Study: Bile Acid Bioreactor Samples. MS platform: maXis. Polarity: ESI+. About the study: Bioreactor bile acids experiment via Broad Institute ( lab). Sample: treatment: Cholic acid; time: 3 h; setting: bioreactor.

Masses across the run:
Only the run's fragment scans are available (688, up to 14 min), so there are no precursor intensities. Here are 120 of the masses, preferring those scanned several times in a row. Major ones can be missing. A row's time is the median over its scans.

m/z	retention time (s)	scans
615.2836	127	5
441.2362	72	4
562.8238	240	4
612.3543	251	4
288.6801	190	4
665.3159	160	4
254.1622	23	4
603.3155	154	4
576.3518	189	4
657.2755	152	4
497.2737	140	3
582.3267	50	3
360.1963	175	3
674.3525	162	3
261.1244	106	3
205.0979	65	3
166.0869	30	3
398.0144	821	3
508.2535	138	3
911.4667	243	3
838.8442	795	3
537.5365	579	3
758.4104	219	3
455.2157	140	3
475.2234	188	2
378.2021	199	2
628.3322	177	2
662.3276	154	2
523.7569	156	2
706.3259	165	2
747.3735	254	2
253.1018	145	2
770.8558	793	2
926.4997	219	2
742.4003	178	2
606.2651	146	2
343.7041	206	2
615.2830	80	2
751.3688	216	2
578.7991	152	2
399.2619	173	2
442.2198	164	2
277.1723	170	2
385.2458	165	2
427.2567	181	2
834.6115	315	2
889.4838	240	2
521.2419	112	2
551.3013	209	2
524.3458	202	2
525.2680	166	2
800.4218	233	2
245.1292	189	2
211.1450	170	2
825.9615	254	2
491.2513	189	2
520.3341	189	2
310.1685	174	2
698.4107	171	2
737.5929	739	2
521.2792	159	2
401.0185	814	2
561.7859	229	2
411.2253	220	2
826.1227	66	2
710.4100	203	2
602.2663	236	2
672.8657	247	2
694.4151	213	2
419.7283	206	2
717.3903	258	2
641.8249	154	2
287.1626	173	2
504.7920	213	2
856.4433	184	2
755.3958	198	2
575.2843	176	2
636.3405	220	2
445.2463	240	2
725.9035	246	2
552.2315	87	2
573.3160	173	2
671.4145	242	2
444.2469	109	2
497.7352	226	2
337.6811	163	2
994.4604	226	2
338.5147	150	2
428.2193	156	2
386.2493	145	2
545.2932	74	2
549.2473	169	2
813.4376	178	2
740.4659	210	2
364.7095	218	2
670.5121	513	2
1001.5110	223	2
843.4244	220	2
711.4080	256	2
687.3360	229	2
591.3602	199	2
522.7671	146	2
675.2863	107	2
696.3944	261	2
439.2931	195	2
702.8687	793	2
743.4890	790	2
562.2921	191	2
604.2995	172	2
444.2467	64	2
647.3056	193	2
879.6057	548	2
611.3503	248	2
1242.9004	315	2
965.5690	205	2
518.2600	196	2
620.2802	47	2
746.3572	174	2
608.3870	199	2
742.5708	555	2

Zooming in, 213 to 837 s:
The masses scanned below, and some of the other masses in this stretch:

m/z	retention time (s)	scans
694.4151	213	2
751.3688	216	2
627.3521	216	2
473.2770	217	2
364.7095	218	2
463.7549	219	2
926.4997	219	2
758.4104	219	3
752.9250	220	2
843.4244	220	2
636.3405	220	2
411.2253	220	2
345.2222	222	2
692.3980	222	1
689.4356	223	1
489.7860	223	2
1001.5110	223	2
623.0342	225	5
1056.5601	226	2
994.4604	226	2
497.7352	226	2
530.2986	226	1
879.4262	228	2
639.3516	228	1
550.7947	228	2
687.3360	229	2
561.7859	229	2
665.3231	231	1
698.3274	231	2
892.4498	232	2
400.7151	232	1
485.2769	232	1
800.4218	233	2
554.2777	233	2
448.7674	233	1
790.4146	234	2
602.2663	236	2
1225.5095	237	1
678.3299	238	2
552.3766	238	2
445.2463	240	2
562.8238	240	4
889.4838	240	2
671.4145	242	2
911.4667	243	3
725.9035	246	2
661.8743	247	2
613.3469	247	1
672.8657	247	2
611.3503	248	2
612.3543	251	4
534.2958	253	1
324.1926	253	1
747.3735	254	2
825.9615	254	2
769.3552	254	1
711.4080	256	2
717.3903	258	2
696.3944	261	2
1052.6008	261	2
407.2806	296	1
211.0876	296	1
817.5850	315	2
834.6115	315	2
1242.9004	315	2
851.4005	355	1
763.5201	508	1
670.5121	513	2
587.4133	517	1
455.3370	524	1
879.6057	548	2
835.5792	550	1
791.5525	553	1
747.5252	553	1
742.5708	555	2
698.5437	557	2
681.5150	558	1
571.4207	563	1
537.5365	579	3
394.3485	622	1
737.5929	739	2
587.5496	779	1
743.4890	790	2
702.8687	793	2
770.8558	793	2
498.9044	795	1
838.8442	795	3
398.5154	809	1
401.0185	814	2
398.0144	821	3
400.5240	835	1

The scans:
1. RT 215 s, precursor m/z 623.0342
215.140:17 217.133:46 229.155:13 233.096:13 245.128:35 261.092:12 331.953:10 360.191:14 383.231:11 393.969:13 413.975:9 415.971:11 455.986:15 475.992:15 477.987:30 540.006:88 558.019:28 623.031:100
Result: No confident match or formula.

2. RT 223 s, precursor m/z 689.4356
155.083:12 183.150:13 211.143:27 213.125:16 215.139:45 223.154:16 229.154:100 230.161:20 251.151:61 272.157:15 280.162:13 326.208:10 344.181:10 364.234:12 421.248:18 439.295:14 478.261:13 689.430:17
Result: [M+H]+ of C34H56N8O7; a weak lead is CC(C)CC(N)C(=O)NC(Cc1cnc[nH]1)C(=O)NC(CC(C)C)C(=O)N1CCCC1C(=O)NC(CC(C)C)C(=O)N1CCCC1C(=O)O or something close to it. Estimated probability 0.51.
Annotated peaks: 183.150 C10H19N2O+; 213.125 C13H15N3+•; 215.139 C10H19N2O3+; 223.154 C10H23O5+; 229.154 C11H21N2O3+; 230.161 C9H20N5O2+; 251.151 C12H19N4O2+; 272.157 C7H22N5O6+; 280.162 C9H22N5O5+; 344.181 C15H26N3O6+; 421.248 C26H33N2O3+; 439.295 C27H39N2O3+; 689.430 precursor

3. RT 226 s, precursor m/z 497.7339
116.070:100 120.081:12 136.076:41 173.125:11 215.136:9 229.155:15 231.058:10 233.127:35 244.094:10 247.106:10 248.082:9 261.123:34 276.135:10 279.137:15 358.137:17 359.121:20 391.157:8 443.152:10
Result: By mass alone: 136.076 C8H10NO+, 120.081 C8H10N+, 116.070 C5H10NO2+.

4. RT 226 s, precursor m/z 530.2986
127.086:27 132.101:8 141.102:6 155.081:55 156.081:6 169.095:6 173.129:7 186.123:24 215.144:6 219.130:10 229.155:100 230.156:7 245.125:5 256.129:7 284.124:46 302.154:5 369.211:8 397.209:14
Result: [M+H]+ of C27H39N5O6; a weak lead is CCC(C)C(NC(=O)C1CCCN1C(=O)C(Cc1ccccc1)NC(=O)C1CCCN1C(=O)CN)C(=O)O or something close to it. Estimated probability 0.52.
Chance of each structure for C27H39N5O6 [M+H]+: CCC(C)C(NC(=O)C1CCCN1C(=O)C(Cc1ccccc1)NC(=O)C1CCCN1C(=O)CN)C(=O)O (41%); CC(C)CC(NC(=O)C1CCCN1C(=O)C(Cc1ccccc1)NC(=O)C1CCCN1C(=O)CN)C(=O)O (18%); none of these (41%)
Annotated peaks: 127.086 C6H11N2O+; 132.101 C6H14NO2+; 141.102 C7H13N2O+; 155.081 C7H11N2O2+; 156.081 C11H10N+; 173.129 C8H17N2O2+; 186.123 C8H16N3O2+; 215.144 C15H19O+; 229.155 C11H21N2O3+; 245.125 C9H17N4O4+; 256.129 C11H18N3O4+; 284.124 C12H18N3O5+; 397.209 C18H29N4O6+

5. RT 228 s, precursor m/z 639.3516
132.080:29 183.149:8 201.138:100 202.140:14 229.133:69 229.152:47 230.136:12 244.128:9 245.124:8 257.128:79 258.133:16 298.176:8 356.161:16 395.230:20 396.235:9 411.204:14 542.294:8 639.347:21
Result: Ion C33H47N6O7+, likely [M+H]+ of C33H46N6O7; structure open. Estimated probability 0.77.
Annotated peaks: 132.080 C9H10N+; 183.149 C10H19N2O+; 201.138 C13H17N2+; 229.133 C14H17N2O+; 245.124 C9H17N4O4+; 257.128 C15H17N2O2+; 298.176 C14H24N3O4+; 356.161 C19H22N3O4+; 395.230 C19H31N4O5+; 411.204 C24H29NO5+•; 639.347 precursor

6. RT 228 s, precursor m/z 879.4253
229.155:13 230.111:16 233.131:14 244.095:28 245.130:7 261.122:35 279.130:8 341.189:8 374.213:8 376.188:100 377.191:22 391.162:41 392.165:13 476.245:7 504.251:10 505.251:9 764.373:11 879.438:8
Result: Ion C43H59N8O12+, likely [M+H]+ of C43H58N8O12; structure open. Estimated probability 0.87.
Annotated peaks: 229.155 C11H21N2O3+; 244.095 C12H12N4O2+•; 261.122 C12H15N5O2+•; 279.130 C9H19N4O6+; 376.188 C20H22N7O+

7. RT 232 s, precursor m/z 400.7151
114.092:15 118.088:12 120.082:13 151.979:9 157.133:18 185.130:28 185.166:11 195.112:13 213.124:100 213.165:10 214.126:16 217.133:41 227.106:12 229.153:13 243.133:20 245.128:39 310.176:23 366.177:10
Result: No confident match or formula.

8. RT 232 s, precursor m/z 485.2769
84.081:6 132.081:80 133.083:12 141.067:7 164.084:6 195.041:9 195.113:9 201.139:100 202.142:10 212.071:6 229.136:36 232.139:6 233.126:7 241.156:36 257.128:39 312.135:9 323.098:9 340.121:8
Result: Tentative composition C26H37N4O5+. Estimated probability 0.59.
Annotated peaks: 84.081 C5H10N+; 132.081 C9H10N+; 195.113 C10H15N2O2+; 201.139 C13H17N2+; 212.071 C13H10NO2+; 257.128 C15H17N2O2+

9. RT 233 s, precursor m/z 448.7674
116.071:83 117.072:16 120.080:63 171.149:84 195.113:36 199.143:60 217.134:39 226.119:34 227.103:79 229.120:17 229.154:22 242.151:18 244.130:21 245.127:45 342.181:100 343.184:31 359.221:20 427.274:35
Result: By mass alone: 171.149 C9H19N2O+, 120.080 C8H10N+, 116.071 C5H10NO2+.

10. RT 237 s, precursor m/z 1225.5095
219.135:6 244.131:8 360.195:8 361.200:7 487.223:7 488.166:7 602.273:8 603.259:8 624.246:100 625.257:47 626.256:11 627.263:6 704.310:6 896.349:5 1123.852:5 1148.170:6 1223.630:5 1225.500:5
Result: The ion is C58H78N10NaO14S2+. This ion alone may not settle the call. Much of the strong signal is not assigned to this ion.

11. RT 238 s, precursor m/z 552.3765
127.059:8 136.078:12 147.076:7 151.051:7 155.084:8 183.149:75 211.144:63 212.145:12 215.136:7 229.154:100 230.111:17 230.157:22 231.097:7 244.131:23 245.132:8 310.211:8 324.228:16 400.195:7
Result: Ion C28H50N5O6+, likely [M+H]+ of C28H49N5O6; structure open. Estimated probability 0.87.
Chance of each structure for C28H49N5O6 [M+H]+: CCC(C)C(N)C(=O)N1CCCC1C(=O)NC(C(=O)N1CCCC1C(=O)NC(C(=O)O)C(C)CC)C(C)CC (in silico) (16%); CC(C)CC(N)C(=O)N1CCCC1C(=O)NC(CC(C)C)C(=O)N1CCCC1C(=O)NC(CC(C)C)C(=O)O (5%); none of these (79%)
Annotated peaks: 147.076 C5H11N2O3+; 151.051 C7H7N2O2+; 183.149 C10H19N2O+; 211.144 C11H19N2O2+; 229.154 C11H21N2O3+; 231.097 C9H15N2O5+; 324.228 C17H30N3O3+

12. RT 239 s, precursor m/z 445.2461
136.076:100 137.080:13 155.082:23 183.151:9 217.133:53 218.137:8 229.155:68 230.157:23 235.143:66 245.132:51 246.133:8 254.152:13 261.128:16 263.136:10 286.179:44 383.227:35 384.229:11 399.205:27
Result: By mass alone: 155.082 C7H11N2O2+, 136.076 C8H10NO+.

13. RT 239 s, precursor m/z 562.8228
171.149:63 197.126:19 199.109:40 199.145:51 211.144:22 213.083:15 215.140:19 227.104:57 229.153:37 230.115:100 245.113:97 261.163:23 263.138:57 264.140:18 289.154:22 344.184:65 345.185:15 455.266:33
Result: By mass alone: 171.149 C9H19N2O+.

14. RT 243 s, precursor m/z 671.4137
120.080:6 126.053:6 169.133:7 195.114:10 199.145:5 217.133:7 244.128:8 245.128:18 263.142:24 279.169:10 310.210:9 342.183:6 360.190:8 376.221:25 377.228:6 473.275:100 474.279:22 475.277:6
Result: [M+H]+ of C35H54N6O7; a weak lead is CC(C)CC(NC(=O)C(Cc1ccccc1)NC(=O)C1CCCN1C(=O)C1CCCN1C(=O)C(NC(=O)C(N)C(C)C)C(C)C)C(=O)O or something close to it. Estimated probability 0.56.
Annotated peaks: 120.080 C8H10N+; 169.133 C9H17N2O+; 217.133 C13H17N2O+; 263.142 C17H17N3+•; 473.275 C25H37N4O5+

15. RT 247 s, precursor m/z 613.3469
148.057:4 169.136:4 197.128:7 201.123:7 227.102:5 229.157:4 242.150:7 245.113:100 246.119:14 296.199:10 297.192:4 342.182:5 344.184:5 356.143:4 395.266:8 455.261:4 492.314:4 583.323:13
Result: Tentative composition C29H49N4O10+. Estimated probability 0.51.
Annotated peaks: 197.128 C10H17N2O2+; 201.123 C9H17N2O3+; 227.102 C10H15N2O4+; 242.150 C11H20N3O3+; 245.113 C10H17N2O5+; 395.266 C20H35N4O4+

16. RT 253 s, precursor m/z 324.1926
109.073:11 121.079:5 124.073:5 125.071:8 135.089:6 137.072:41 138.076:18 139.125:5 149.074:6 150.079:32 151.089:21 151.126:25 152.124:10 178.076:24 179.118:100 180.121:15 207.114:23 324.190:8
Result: The ion is C16H26N3O4+. A better scan would help confirm this.

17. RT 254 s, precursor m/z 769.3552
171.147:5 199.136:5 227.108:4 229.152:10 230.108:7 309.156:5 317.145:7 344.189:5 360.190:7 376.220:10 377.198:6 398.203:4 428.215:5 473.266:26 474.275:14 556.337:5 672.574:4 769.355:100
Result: Ion C39H50N6NaO9+, likely [M+Na]+ of C39H50N6O9; structure open. This ion alone may not settle the call. Estimated probability 0.88.
Annotated peaks: 199.136 C14H17N+•; 229.152 C9H22N2NaO3+; 230.108 C18H14+•; 317.145 C12H21N4O6+; 344.189 C12H27N5NaO5+; 398.203 C17H28N5O6+; 769.355 precursor

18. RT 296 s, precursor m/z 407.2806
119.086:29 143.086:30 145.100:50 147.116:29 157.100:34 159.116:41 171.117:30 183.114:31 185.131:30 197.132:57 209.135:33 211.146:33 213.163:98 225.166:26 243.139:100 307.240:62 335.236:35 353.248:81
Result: The ion is C24H39O5+. A better scan would help confirm this.

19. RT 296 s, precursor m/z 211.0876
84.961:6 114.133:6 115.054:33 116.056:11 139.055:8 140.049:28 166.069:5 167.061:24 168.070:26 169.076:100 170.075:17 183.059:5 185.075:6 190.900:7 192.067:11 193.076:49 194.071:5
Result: Likely 1-acetyl beta carboline, CC(=O)c1nccc2c1[nH]c1ccccc12 (C13H10N2O, [M+H]+). A better scan would help confirm this. Estimated probability 0.88.
Chance of each structure for C13H10N2O [M+H]+: 1-acetyl beta carboline, CC(=O)c1nccc2c1[nH]c1ccccc12 (88%); none of these (12%)
Annotated peaks: 115.054 C9H7+ (C4H4N2O lost); 139.055 C11H7+ (C2H4N2O lost); 140.049 C10H6N+ (C3H5NO lost); 167.061 C11H7N2+ (C2H4O lost); 169.076 C11H9N2+ (C2H2O lost); 193.076 C13H9N2+ (H2O lost)

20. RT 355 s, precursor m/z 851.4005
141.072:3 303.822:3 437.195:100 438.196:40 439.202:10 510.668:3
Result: Tentative composition C48H60NaO12+. Estimated probability 0.79.

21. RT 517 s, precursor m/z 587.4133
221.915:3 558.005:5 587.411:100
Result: Tentative composition C30H60NaO9+. This ion alone may not settle the call.

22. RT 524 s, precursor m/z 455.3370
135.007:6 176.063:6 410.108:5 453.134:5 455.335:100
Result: Tentative composition C24H48NaO6+. This ion alone may not settle the call.

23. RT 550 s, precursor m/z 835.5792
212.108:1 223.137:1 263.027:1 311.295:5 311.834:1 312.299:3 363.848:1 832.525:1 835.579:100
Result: The ion is C42H84NaO14+. This ion alone may not settle the call.

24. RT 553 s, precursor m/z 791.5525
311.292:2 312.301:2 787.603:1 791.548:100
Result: The ion is C40H80NaO13+. This ion alone may not settle the call.

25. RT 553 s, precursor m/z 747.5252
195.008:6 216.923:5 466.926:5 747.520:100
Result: The ion is C38H76NaO12+. This ion alone may not settle the call.

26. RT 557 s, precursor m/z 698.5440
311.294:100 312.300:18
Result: [M+NH4]+ of C36H72O11; a weak lead is CCCCCCCCCCCCCCCCCC(=O)OCCOCCOCCOCCOCCOCCOCCOCCOCCO or something close to it. Estimated probability 0.69.
Annotated peaks: 311.294 C20H39O2+

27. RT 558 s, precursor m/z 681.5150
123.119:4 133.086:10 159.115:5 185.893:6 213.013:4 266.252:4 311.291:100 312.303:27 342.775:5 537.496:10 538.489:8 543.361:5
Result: Appears at about the same time as scan 26, and together they fit one molecule, C36H72O11, as [M+NH4]+ there and [M+H]+ here. So this ion is probably C36H73O11+.

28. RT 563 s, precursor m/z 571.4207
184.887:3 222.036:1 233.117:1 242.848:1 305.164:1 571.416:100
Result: The ion is C30H60NaO8+. This ion alone may not settle the call.

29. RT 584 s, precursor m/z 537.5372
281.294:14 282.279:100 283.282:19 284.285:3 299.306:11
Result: [M+H]+ of C34H68N2O2; a weak lead is N-[2-(hexadecanoylamino)ethyl]hexadecanamide, CCCCCCCCCCCCCCCC(=O)NCCNC(=O)CCCCCCCCCCCCCCC or something close to it. Estimated probability 0.68.
Annotated peaks: 281.294 C18H37N2+; 282.279 C18H36NO+; 299.306 C18H39N2O+

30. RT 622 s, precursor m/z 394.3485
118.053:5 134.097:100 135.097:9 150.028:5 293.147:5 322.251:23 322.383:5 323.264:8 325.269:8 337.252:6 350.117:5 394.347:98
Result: Tentatively DODPA, CC(C)(C)CC(C)(C)c1ccc(Nc2ccc(C(C)(C)CC(C)(C)C)cc2)cc1 (C28H43N, [M+H]+). A better scan would help confirm this. Estimated probability 0.53.
Chance of each structure for C28H43N [M+H]+: DODPA, CC(C)(C)CC(C)(C)c1ccc(Nc2ccc(C(C)(C)CC(C)(C)C)cc2)cc1 (53%); CCCCCC(C)(C)c1ccc(Nc2ccc(C(C)(C)CCCCC)cc2)cc1 (3%); none of these (44%)
Annotated peaks: 134.097 C9H12N+; 394.347 precursor

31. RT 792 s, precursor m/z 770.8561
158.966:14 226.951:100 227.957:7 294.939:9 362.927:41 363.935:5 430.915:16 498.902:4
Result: Likely salt cluster ion. A better scan would help confirm this. Estimated probability 0.86.

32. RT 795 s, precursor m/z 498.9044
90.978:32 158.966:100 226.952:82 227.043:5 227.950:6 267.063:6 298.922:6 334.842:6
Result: Likely salt cluster ion. Estimated probability 0.96.

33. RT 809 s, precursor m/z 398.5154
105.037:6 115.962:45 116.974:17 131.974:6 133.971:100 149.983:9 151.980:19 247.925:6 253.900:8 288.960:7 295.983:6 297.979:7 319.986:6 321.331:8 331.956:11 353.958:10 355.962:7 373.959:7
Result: Likely inorganic or metal-containing ion. Estimated probability 0.80.

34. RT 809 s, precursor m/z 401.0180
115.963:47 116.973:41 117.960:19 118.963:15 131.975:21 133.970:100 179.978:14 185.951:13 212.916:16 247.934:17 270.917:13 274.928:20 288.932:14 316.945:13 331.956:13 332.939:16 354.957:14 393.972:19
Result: Likely inorganic or metal-containing ion. Estimated probability 0.65.

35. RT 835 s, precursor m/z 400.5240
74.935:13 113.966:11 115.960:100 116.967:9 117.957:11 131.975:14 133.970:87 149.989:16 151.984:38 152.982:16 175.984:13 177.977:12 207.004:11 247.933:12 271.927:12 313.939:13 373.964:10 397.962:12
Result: Likely inorganic or metal-containing ion. Estimated probability 0.65.

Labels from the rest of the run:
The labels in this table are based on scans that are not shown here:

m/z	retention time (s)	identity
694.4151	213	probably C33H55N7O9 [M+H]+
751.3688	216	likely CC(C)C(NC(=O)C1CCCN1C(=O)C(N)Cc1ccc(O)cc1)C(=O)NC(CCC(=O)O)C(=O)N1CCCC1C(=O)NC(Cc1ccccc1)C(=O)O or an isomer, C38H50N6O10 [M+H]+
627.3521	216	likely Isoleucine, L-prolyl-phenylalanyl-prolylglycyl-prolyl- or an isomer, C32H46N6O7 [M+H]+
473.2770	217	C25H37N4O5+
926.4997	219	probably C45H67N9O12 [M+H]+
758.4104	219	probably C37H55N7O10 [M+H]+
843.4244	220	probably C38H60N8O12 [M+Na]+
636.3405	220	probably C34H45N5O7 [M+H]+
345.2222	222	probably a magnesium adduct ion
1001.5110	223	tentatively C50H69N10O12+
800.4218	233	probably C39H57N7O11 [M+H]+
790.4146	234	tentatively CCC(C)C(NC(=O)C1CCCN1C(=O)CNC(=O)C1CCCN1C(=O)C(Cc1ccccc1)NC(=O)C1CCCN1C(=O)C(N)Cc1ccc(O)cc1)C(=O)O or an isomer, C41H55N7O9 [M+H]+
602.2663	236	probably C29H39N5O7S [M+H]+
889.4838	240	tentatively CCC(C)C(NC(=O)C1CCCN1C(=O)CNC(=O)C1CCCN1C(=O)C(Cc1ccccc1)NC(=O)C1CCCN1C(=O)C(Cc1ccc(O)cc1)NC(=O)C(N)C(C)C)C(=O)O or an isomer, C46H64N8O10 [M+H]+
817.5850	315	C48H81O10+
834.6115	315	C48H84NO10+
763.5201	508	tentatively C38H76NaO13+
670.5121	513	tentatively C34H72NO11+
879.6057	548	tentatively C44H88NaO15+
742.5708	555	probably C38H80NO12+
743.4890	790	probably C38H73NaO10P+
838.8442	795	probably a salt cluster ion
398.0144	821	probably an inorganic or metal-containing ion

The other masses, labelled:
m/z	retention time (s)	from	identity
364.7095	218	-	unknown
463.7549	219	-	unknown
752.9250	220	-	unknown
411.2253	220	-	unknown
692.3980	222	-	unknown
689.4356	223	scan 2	tentatively CC(C)CC(N)C(=O)NC(Cc1cnc[nH]1)C(=O)NC(CC(C)C)C(=O)N1CCCC1C(=O)NC(CC(C)C)C(=O)N1CCCC1C(=O)O or an isomer, C34H56N8O7 [M+H]+
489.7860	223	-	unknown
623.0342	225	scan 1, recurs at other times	unknown (perhaps background, or a peak's tail)
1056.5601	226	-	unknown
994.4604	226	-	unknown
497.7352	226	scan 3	unknown
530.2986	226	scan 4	tentatively CCC(C)C(NC(=O)C1CCCN1C(=O)C(Cc1ccccc1)NC(=O)C1CCCN1C(=O)CN)C(=O)O or an isomer, C27H39N5O6 [M+H]+
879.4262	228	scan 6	probably C43H58N8O12 [M+H]+
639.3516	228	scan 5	probably C33H46N6O7 [M+H]+
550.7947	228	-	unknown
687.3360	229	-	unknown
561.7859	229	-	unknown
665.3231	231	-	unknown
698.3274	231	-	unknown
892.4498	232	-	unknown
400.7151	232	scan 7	unknown
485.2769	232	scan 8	tentatively C26H37N4O5+
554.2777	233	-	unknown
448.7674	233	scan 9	unknown
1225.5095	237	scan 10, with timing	probably [2M+Na]+ of the molecule that gives 602.2663 (C29H39N5O7S)
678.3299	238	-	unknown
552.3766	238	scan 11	probably C28H49N5O6 [M+H]+
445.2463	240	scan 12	unknown
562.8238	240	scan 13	unknown
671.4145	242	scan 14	tentatively CC(C)CC(NC(=O)C(Cc1ccccc1)NC(=O)C1CCCN1C(=O)C1CCCN1C(=O)C(NC(=O)C(N)C(C)C)C(C)C)C(=O)O or an isomer, C35H54N6O7 [M+H]+
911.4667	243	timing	probably [M+Na]+ of the molecule that gives 889.4838 (C46H64N8O10)
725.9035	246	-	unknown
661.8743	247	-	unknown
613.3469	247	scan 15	tentatively C29H49N4O10+
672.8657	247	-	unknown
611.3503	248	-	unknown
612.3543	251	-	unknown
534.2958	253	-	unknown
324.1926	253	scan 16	probably C16H26N3O4+
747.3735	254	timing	probably [M+H]+ of the molecule that gives 769.3552 (C39H50N6O9)
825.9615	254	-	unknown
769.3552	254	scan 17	probably C39H50N6O9 [M+Na]+
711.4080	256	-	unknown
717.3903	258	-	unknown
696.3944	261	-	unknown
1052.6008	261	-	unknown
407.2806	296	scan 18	probably C24H39O5+
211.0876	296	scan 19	likely 1-acetyl beta carboline, C13H10N2O [M+H]+
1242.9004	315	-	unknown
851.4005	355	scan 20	tentatively C48H60NaO12+
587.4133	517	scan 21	tentatively C30H60NaO9+
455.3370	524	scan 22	tentatively C24H48NaO6+
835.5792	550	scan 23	probably C42H84NaO14+
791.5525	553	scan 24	probably C40H80NaO13+
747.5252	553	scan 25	probably C38H76NaO12+
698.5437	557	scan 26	tentatively CCCCCCCCCCCCCCCCCC(=O)OCCOCCOCCOCCOCCOCCOCCOCCOCCO or an isomer, C36H72O11 [M+NH4]+, usually a lab contaminant
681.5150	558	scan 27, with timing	probably [M+H]+ of the molecule that gives 698.5437 (C36H72O11), usually a lab contaminant
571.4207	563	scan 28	probably C30H60NaO8+
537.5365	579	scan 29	tentatively N-[2-(hexadecanoylamino)ethyl]hexadecanamide or an isomer, C34H68N2O2 [M+H]+, usually a lab contaminant
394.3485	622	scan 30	tentatively DODPA, C28H43N [M+H]+, usually a lab contaminant
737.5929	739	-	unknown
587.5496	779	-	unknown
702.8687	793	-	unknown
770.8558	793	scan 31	probably a salt cluster ion
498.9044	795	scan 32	probably a salt cluster ion
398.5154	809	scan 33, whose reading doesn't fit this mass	unknown
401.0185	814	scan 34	probably an inorganic or metal-containing ion
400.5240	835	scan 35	probably an inorganic or metal-containing ion

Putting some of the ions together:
- At 236 s, 2 masses probably come from one molecule, C29H39N5O7S: 602.2663 [M+H]+ and 1225.5095 [2M+Na]+.
- At 240 s, 2 masses probably come from one molecule, tentatively CCC(C)C(NC(=O)C1CCCN1C(=O)CNC(=O)C1CCCN1C(=O)C(Cc1ccccc1)NC(=O)C1CCCN1C(=O)C(Cc1ccc(O)cc1)NC(=O)C(N)C(C)C)C(=O)O or an isomer (C46H64N8O10): 889.4838 [M+H]+ and 911.4667 [M+Na]+.
- At 254 s, 2 masses probably come from one molecule, C39H50N6O9: 769.3552 [M+Na]+ and 747.3735 [M+H]+.
- At 557 s, 2 masses probably come from one molecule, tentatively CCCCCCCCCCCCCCCCCC(=O)OCCOCCOCCOCCOCCOCCOCCOCCOCCO or an isomer (C36H72O11), usually a lab contaminant: 698.5437 [M+NH4]+ and 681.5150 [M+H]+.